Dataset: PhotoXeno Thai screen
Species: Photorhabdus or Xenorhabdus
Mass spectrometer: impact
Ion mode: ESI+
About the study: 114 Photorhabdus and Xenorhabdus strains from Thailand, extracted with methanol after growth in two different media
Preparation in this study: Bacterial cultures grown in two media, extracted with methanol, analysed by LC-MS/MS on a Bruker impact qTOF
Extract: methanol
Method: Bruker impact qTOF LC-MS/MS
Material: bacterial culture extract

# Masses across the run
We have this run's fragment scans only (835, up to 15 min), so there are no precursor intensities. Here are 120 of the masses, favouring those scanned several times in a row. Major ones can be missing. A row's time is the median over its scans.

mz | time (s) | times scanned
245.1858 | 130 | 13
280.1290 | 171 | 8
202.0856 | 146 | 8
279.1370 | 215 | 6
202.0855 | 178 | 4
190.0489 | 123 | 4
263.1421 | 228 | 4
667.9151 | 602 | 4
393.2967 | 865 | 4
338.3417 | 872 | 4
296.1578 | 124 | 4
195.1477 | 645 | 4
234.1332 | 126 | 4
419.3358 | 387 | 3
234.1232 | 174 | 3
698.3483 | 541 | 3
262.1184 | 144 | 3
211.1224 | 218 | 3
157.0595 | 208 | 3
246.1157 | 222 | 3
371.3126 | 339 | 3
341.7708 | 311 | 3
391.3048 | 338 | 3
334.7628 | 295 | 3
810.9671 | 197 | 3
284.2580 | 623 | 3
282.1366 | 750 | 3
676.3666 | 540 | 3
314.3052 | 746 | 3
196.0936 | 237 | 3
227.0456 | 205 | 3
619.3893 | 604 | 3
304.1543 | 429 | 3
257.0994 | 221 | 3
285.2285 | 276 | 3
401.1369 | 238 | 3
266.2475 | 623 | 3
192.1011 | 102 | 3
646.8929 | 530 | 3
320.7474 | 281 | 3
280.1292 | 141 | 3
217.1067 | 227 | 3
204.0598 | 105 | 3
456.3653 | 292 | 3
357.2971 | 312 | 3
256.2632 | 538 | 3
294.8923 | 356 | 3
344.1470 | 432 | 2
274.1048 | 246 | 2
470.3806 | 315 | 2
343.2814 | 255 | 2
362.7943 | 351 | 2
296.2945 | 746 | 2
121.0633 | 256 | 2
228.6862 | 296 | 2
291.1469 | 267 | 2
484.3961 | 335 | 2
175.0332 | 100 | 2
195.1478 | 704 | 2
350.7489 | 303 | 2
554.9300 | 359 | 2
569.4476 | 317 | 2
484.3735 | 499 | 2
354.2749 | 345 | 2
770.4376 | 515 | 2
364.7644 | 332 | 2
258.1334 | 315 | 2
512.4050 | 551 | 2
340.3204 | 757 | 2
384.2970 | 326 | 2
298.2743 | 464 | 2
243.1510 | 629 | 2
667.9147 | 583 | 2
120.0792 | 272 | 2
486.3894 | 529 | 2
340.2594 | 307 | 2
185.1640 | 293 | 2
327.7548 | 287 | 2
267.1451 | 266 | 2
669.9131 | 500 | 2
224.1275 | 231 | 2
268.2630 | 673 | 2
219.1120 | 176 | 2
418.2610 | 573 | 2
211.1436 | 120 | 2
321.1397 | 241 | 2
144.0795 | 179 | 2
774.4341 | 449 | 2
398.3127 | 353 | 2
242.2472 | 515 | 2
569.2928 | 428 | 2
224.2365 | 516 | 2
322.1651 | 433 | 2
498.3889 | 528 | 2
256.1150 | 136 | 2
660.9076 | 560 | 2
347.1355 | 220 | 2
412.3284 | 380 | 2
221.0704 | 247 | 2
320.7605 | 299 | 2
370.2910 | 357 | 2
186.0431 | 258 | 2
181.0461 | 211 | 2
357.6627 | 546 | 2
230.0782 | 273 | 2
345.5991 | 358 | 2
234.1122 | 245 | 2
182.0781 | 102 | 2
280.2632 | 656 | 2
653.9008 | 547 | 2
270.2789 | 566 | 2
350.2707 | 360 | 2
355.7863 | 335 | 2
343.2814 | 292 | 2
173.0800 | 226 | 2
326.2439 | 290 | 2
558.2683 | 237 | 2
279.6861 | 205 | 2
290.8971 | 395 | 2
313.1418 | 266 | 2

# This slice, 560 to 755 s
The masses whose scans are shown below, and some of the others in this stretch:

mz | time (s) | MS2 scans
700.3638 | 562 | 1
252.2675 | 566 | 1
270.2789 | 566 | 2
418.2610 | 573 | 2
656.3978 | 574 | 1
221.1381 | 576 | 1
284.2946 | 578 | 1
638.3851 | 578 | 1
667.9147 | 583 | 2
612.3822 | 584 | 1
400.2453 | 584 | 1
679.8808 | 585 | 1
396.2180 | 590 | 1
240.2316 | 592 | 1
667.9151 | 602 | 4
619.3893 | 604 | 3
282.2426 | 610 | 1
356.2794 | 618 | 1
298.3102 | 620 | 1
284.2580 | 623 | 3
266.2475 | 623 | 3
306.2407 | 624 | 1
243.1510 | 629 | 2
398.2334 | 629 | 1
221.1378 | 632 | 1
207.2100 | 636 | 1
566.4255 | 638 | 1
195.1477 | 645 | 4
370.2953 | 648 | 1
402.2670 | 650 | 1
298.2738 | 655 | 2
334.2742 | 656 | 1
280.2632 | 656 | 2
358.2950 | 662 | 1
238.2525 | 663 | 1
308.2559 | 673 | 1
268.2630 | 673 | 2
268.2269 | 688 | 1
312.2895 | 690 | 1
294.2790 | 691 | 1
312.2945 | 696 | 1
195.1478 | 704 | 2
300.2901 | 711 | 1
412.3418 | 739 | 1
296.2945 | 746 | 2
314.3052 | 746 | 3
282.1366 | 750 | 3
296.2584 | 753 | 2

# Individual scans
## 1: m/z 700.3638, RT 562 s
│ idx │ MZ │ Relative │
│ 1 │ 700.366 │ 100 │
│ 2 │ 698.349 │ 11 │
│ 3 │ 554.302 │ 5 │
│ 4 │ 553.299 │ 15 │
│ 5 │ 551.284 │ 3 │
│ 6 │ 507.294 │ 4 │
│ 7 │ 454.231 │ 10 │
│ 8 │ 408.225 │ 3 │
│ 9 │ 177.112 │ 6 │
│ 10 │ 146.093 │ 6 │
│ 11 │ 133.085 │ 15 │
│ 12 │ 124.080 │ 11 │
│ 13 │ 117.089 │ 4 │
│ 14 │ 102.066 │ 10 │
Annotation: Tentative formulas, best first: C42H49F3N3O3+, score 0.83. If right, neutral C42H48F3N3O3, [M+H]+. Under C42H49F3N3O3+: fragments: 117.089 C6H13O2+, 102.066 C3H8N3O+. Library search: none.

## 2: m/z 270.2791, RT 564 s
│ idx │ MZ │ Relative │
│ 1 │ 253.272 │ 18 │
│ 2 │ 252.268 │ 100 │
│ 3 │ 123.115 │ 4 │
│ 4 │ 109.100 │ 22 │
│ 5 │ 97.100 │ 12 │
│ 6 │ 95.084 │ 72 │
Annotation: Tentative composition C17H36NO+. A better scan would help confirm this. Confidence 0.81.
Peak formulas, by exact mass:
  95.084: C7H11+
  97.100: C7H13+ (C10H23NO lost)
  109.100: C8H13+
  123.115: C9H15+
  252.268: C17H34N+ (H2O lost)

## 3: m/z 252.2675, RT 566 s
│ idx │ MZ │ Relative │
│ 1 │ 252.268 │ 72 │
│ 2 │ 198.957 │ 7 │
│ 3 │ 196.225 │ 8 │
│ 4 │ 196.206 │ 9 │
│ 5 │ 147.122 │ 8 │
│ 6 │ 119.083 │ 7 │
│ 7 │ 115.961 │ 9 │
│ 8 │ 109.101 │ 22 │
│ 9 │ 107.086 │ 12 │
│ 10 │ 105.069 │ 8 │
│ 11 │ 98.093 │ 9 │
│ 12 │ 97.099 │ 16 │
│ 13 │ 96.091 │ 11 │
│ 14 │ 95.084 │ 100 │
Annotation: Tentative composition C17H34N+. Confidence 0.84.
Peak formulas, by exact mass:
  95.084: C7H11+ (C10H23N lost)
  97.099: C7H13+ (C10H21N lost)
  107.086: C8H11+
  109.101: C8H13+ (C9H21N lost)
  196.206: C13H26N+ (C4H8 lost)
  252.268: precursor

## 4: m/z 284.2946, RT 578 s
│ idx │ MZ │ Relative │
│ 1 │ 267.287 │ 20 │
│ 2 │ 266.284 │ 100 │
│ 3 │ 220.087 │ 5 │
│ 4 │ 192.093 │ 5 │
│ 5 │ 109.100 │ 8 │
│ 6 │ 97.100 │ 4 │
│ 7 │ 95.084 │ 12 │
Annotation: Ion C18H38NO+, likely [M+H]+ of C18H37NO; structure open. Confidence 0.93.
Peak formulas, by exact mass:
  95.084: C7H11+
  97.100: C7H13+ (C11H25NO lost)
  109.100: C8H13+
  266.284: C18H36N+ (H2O lost)
Structure candidates for C18H37NO [M+H]+, most likely first:
  N-octadecylidenehydroxylamine, CCCCCCCCCCCCCCCCCC=NO: 32%
  N-octadecan-2-ylidenehydroxylamine, CCCCCCCCCCCCCCCCC(C)=NO: 13%
  something else: 55%

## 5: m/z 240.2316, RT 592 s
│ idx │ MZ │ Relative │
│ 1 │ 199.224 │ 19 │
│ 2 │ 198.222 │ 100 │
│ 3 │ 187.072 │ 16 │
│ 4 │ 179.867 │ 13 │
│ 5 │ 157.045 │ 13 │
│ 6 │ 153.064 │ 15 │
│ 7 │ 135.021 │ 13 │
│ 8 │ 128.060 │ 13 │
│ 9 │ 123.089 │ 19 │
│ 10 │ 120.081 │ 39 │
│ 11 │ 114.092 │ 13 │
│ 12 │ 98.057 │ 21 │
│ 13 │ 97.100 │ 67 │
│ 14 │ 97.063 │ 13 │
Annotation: Tentative composition C15H30NO+.

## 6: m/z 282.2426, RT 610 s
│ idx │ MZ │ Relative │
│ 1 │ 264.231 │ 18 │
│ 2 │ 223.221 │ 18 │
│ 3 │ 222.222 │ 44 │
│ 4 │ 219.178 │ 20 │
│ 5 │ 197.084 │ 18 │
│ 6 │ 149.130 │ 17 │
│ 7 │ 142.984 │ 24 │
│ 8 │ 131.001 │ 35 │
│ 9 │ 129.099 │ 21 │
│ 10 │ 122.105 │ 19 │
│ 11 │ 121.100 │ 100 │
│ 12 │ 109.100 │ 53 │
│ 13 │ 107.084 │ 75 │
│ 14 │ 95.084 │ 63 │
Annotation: Tentative composition C17H32NO2+. Confidence 0.83.
Peak formulas, by exact mass:
  95.084: C7H11+ (C10H21NO2 lost)
  107.084: C8H11+ (C9H21NO2 lost)
  109.100: C8H13+ (C9H19NO2 lost)
  121.100: C9H13+ (C8H19NO2 lost)
  149.130: C11H17+ (C6H15NO2 lost)
  222.222: C15H28N+ (C2H4O2 lost)
  264.231: C17H30NO+ (H2O lost)

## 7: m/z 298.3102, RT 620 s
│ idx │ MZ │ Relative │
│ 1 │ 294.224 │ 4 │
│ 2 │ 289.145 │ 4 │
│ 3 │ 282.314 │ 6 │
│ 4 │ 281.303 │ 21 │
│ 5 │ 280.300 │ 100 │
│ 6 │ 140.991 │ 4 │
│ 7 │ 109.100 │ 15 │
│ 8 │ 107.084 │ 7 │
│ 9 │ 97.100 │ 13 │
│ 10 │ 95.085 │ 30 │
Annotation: Ion C19H40NO+, likely [M+H]+ of C19H39NO; structure open. Confidence 0.91.
Peak formulas, by exact mass:
  95.085: C7H11+
  97.100: C7H13+
  107.084: C8H11+
  109.100: C8H13+
  280.300: C19H38N+ (H2O lost)

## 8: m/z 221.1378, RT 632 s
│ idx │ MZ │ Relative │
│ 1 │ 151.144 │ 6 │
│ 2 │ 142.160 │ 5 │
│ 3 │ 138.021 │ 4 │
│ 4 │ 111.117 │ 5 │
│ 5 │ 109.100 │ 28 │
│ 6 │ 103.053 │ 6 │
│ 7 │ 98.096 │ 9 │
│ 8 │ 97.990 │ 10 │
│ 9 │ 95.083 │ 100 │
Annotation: Small ions: 142.160 C9H20N+, 98.096 C6H12N+. Tentative formulas, best first: C11H17N4O+, score 0.19; C10H21O5+, score 0.16. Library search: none.

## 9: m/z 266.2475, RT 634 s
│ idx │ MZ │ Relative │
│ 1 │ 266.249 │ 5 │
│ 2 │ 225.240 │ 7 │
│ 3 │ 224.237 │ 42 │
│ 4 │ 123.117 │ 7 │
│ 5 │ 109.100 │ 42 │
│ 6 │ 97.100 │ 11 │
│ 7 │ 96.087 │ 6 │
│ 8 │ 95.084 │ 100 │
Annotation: Composition C17H32NO+; not identified further. Confidence 0.99.
Peak formulas, by exact mass:
  95.084: C7H11+ (C10H21NO lost)
  97.100: C7H13+ (C10H19NO lost)
  109.100: C8H13+ (C9H19NO lost)
  123.117: C9H15+ (C8H17NO lost)
  224.237: C15H30N+ (C2H2O lost)
  266.249: precursor

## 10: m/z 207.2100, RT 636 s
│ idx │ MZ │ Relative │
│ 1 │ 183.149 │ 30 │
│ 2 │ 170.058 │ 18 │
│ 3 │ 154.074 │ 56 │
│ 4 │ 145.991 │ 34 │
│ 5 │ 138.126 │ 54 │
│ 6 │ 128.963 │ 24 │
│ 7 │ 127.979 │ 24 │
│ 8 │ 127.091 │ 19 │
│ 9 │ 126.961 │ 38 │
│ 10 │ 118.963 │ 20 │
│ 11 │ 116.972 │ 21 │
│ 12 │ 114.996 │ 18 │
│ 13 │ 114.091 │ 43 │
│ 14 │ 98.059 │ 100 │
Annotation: No confident formula. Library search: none.

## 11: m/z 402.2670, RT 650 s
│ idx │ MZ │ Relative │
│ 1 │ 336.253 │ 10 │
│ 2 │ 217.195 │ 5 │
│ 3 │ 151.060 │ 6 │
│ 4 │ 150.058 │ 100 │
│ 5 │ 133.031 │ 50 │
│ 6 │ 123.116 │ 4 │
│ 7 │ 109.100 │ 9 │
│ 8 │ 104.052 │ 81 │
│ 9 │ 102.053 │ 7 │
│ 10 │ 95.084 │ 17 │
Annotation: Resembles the [M+H]+ spectrum of 3-hydroxylauroyl methionine (CCCCCCCCCC(O)CC(=O)NC(CCSC)C(=O)O, m/z 348.2203); the precursor differs by +C4H6. Likely C21H39NO4S, observed as [M+H]+. Treat the relationship as a lead only.
Peak formulas, by exact mass:
  95.084: C7H11+
  102.053: C4H8NO2+
  104.052: C4H10NS+
  109.100: C8H13+
  123.116: C9H15+
  133.031: C5H9O2S+
  150.058: C5H12NO2S+

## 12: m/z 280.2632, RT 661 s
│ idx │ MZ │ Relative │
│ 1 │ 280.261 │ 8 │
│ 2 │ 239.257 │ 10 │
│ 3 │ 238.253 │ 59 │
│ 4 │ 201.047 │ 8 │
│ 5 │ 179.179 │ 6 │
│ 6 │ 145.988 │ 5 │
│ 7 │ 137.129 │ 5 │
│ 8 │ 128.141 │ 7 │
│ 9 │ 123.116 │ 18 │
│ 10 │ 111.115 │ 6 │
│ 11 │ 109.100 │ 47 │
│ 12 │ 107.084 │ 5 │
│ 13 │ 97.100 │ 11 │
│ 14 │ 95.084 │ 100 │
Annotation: Composition C18H34NO+; not identified further. Confidence 0.99.
Peak formulas, by exact mass:
  95.084: C7H11+ (C11H23NO lost)
  97.100: C7H13+ (C11H21NO lost)
  107.084: C8H11+ (C10H23NO lost)
  109.100: C8H13+ (C10H21NO lost)
  111.115: C8H15+ (C10H19NO lost)
  123.116: C9H15+ (C9H19NO lost)
  128.141: C8H18N+ (C10H16O lost)
  179.179: C13H23+ (C5H11NO lost)
  238.253: C16H32N+ (C2H2O lost)
  280.261: precursor

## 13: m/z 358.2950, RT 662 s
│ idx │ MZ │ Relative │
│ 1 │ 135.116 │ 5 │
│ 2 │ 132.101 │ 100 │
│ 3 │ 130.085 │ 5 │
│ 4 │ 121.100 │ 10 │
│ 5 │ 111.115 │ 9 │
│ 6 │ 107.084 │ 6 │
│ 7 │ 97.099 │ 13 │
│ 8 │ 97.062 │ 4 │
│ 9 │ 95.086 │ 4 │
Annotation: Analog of 3-hydroxytetradecanoyl glycine (CCCCCCCCCCCC(O)CC(=O)NCC(=O)O); mass difference +56.0626, +C4H8. Ion C20H40NO4+, neutral C20H39NO4. Treat the relationship as a lead only.
Peak formulas, by exact mass:
  95.086: C7H11+
  97.099: C7H13+
  107.084: C8H11+
  111.115: C8H15+
  121.100: C9H13+
  130.085: C6H12NO2+
  132.101: C6H14NO2+
  135.116: C10H15+

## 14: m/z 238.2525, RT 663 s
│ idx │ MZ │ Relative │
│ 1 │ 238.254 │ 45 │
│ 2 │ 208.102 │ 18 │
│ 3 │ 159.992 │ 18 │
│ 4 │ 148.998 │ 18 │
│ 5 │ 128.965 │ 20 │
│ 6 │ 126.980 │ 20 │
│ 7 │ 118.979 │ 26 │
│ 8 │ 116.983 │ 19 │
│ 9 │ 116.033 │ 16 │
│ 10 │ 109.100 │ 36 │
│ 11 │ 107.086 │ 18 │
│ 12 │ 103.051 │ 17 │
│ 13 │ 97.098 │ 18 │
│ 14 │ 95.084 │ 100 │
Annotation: Tentative composition C16H32N+. Some main peaks are unassigned, so the spectrum may be mixed.

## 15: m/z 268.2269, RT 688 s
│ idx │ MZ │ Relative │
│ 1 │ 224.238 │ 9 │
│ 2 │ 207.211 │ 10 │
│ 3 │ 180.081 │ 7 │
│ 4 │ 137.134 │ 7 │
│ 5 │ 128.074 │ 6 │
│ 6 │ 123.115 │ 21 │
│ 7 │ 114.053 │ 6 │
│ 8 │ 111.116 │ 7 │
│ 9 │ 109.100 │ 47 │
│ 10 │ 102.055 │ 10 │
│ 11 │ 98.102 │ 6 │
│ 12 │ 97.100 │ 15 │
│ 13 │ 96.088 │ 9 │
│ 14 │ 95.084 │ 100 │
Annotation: Composition C16H30NO2+; not identified further. Confidence 0.97.
Peak formulas, by exact mass:
  95.084: C7H11+ (C9H19NO2 lost)
  97.100: C7H13+ (C9H17NO2 lost)
  102.055: C4H8NO2+ (C12H22 lost)
  109.100: C8H13+ (C8H17NO2 lost)
  111.116: C8H15+ (C8H15NO2 lost)
  114.053: C5H8NO2+ (C11H22 lost)
  123.115: C9H15+ (C7H15NO2 lost)
  207.211: C15H27+ (CH3NO2 lost)
  224.238: C15H30N+ (CO2 lost)

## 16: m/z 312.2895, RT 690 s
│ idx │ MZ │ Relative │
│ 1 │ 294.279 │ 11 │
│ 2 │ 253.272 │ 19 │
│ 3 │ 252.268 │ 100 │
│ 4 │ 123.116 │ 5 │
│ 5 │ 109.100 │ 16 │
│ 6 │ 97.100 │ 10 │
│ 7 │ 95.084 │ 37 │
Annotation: C19H38NO2+ fits the precursor's mass; [M+H]+ of C19H37NO2. Structure not assigned.
Peak formulas, by exact mass:
  95.084: C7H11+
  97.100: C7H13+
  109.100: C8H13+
  123.116: C9H15+ (C10H23NO2 lost)
  252.268: C17H34N+ (C2H4O2 lost)
  294.279: C19H36NO+ (H2O lost)

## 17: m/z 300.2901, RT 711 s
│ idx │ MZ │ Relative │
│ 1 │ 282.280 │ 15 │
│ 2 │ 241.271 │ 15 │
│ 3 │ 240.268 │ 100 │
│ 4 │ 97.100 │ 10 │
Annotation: Ion C18H38NO2+, likely [M+H]+ of C18H37NO2; structure open. Confidence 0.98.
Peak formulas, by exact mass:
  97.100: C7H13+
  240.268: C16H34N+ (C2H4O2 lost)
  282.280: C18H36NO+ (H2O lost)
Structure candidates for C18H37NO2 [M+H]+, most likely first:
  N-[(2S,3R)-3-hydroxyhexadecan-2-yl]acetamide, CCCCCCCCCCCCCC(O)C(C)NC(C)=O: 22%
  N-(16-hydroxyhexadecyl)acetamide, CC(=O)NCCCCCCCCCCCCCCCCO: 18%
  N-(2-hydroxyhexadecan-6-yl)acetamide, CCCCCCCCCCC(CCCC(C)O)NC(C)=O: 3%
  something else: 57%

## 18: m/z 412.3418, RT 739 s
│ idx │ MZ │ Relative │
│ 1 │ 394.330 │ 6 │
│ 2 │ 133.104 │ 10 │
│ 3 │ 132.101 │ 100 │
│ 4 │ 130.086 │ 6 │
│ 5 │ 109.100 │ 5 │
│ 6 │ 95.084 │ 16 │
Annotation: Composition C24H46NO4+; not identified further. Confidence 1.00. Likely class: Carboxylic acids and derivatives.
Peak formulas, by exact mass:
  95.084: C7H11+
  109.100: C8H13+
  130.086: C6H12NO2+
  132.101: C6H14NO2+
  394.330: C24H44NO3+ (H2O lost)

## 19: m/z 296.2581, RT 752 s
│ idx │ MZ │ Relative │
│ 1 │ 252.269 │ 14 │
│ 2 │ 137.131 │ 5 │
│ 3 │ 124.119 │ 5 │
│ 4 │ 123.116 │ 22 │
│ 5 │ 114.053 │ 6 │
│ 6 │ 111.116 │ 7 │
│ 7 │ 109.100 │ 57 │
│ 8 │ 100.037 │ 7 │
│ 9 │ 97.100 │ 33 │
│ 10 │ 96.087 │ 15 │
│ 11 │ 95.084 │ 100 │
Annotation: Ion C18H34NO2+, likely [M+H]+ of C18H33NO2; structure open. Confidence 0.81.
Peak formulas, by exact mass:
  95.084: C7H11+
  97.100: C7H13+ (C11H21NO2 lost)
  100.037: C4H6NO2+ (C14H28 lost)
  109.100: C8H13+ (C10H21NO2 lost)
  111.116: C8H15+ (C10H19NO2 lost)
  114.053: C5H8NO2+ (C13H26 lost)
  123.116: C9H15+ (C9H19NO2 lost)
  137.131: C10H17+ (C8H17NO2 lost)
  252.269: C17H34N+ (CO2 lost)

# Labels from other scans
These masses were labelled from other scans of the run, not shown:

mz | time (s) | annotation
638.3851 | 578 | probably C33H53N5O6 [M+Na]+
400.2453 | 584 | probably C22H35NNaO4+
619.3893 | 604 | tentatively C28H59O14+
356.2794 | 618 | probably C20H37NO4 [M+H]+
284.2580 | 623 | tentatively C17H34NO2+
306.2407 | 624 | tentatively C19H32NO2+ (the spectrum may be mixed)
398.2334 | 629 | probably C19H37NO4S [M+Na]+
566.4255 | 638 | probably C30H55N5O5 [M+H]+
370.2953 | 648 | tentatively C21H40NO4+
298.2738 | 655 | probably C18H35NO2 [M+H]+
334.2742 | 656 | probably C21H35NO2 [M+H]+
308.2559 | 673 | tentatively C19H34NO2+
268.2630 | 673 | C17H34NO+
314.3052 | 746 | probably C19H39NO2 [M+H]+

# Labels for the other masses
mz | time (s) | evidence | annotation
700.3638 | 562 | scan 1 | not assigned
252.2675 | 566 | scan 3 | tentatively C17H34N+
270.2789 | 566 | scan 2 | tentatively C17H36NO+
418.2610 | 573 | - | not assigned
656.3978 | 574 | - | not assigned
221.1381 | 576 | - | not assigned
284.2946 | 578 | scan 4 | probably C18H37NO [M+H]+
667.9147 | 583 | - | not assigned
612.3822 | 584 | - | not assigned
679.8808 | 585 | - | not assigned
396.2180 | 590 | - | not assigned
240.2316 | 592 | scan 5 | tentatively C15H30NO+
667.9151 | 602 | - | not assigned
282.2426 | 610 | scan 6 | tentatively C17H32NO2+
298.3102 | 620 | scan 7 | probably C19H39NO [M+H]+
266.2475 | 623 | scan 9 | C17H32NO+
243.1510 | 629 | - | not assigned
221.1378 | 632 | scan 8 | not assigned
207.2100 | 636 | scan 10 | not assigned
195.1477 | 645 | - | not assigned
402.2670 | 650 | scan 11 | probably C21H39NO4S [M+H]+
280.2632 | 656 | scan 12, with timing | probably [M+H-H2O]+ of the molecule that gives 298.2738 (C18H35NO2)
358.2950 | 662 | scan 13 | C20H40NO4+
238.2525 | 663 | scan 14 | tentatively C16H32N+ (the spectrum may be mixed)
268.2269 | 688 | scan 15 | C16H30NO2+
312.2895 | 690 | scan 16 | probably C19H37NO2 [M+H]+
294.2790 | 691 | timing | probably [M+H-H2O]+ of the molecule that gives 312.2895 (C19H37NO2)
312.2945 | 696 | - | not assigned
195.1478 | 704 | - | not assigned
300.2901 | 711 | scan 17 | probably C18H37NO2 [M+H]+
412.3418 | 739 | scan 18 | C24H46NO4+
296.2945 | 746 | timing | probably [M+H-H2O]+ of the molecule that gives 314.3052 (C19H39NO2)
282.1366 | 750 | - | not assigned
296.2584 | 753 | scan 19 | probably C18H33NO2 [M+H]+

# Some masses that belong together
- At 655 s, 2 masses probably come from one molecule, C18H35NO2: 298.2738 [M+H]+ and 280.2632 [M+H-H2O]+.
- At 690 s, 2 masses probably come from one molecule, C19H37NO2: 312.2895 [M+H]+ and 294.2790 [M+H-H2O]+.
- At 746 s, 2 masses probably come from one molecule, C19H39NO2: 314.3052 [M+H]+ and 296.2945 [M+H-H2O]+.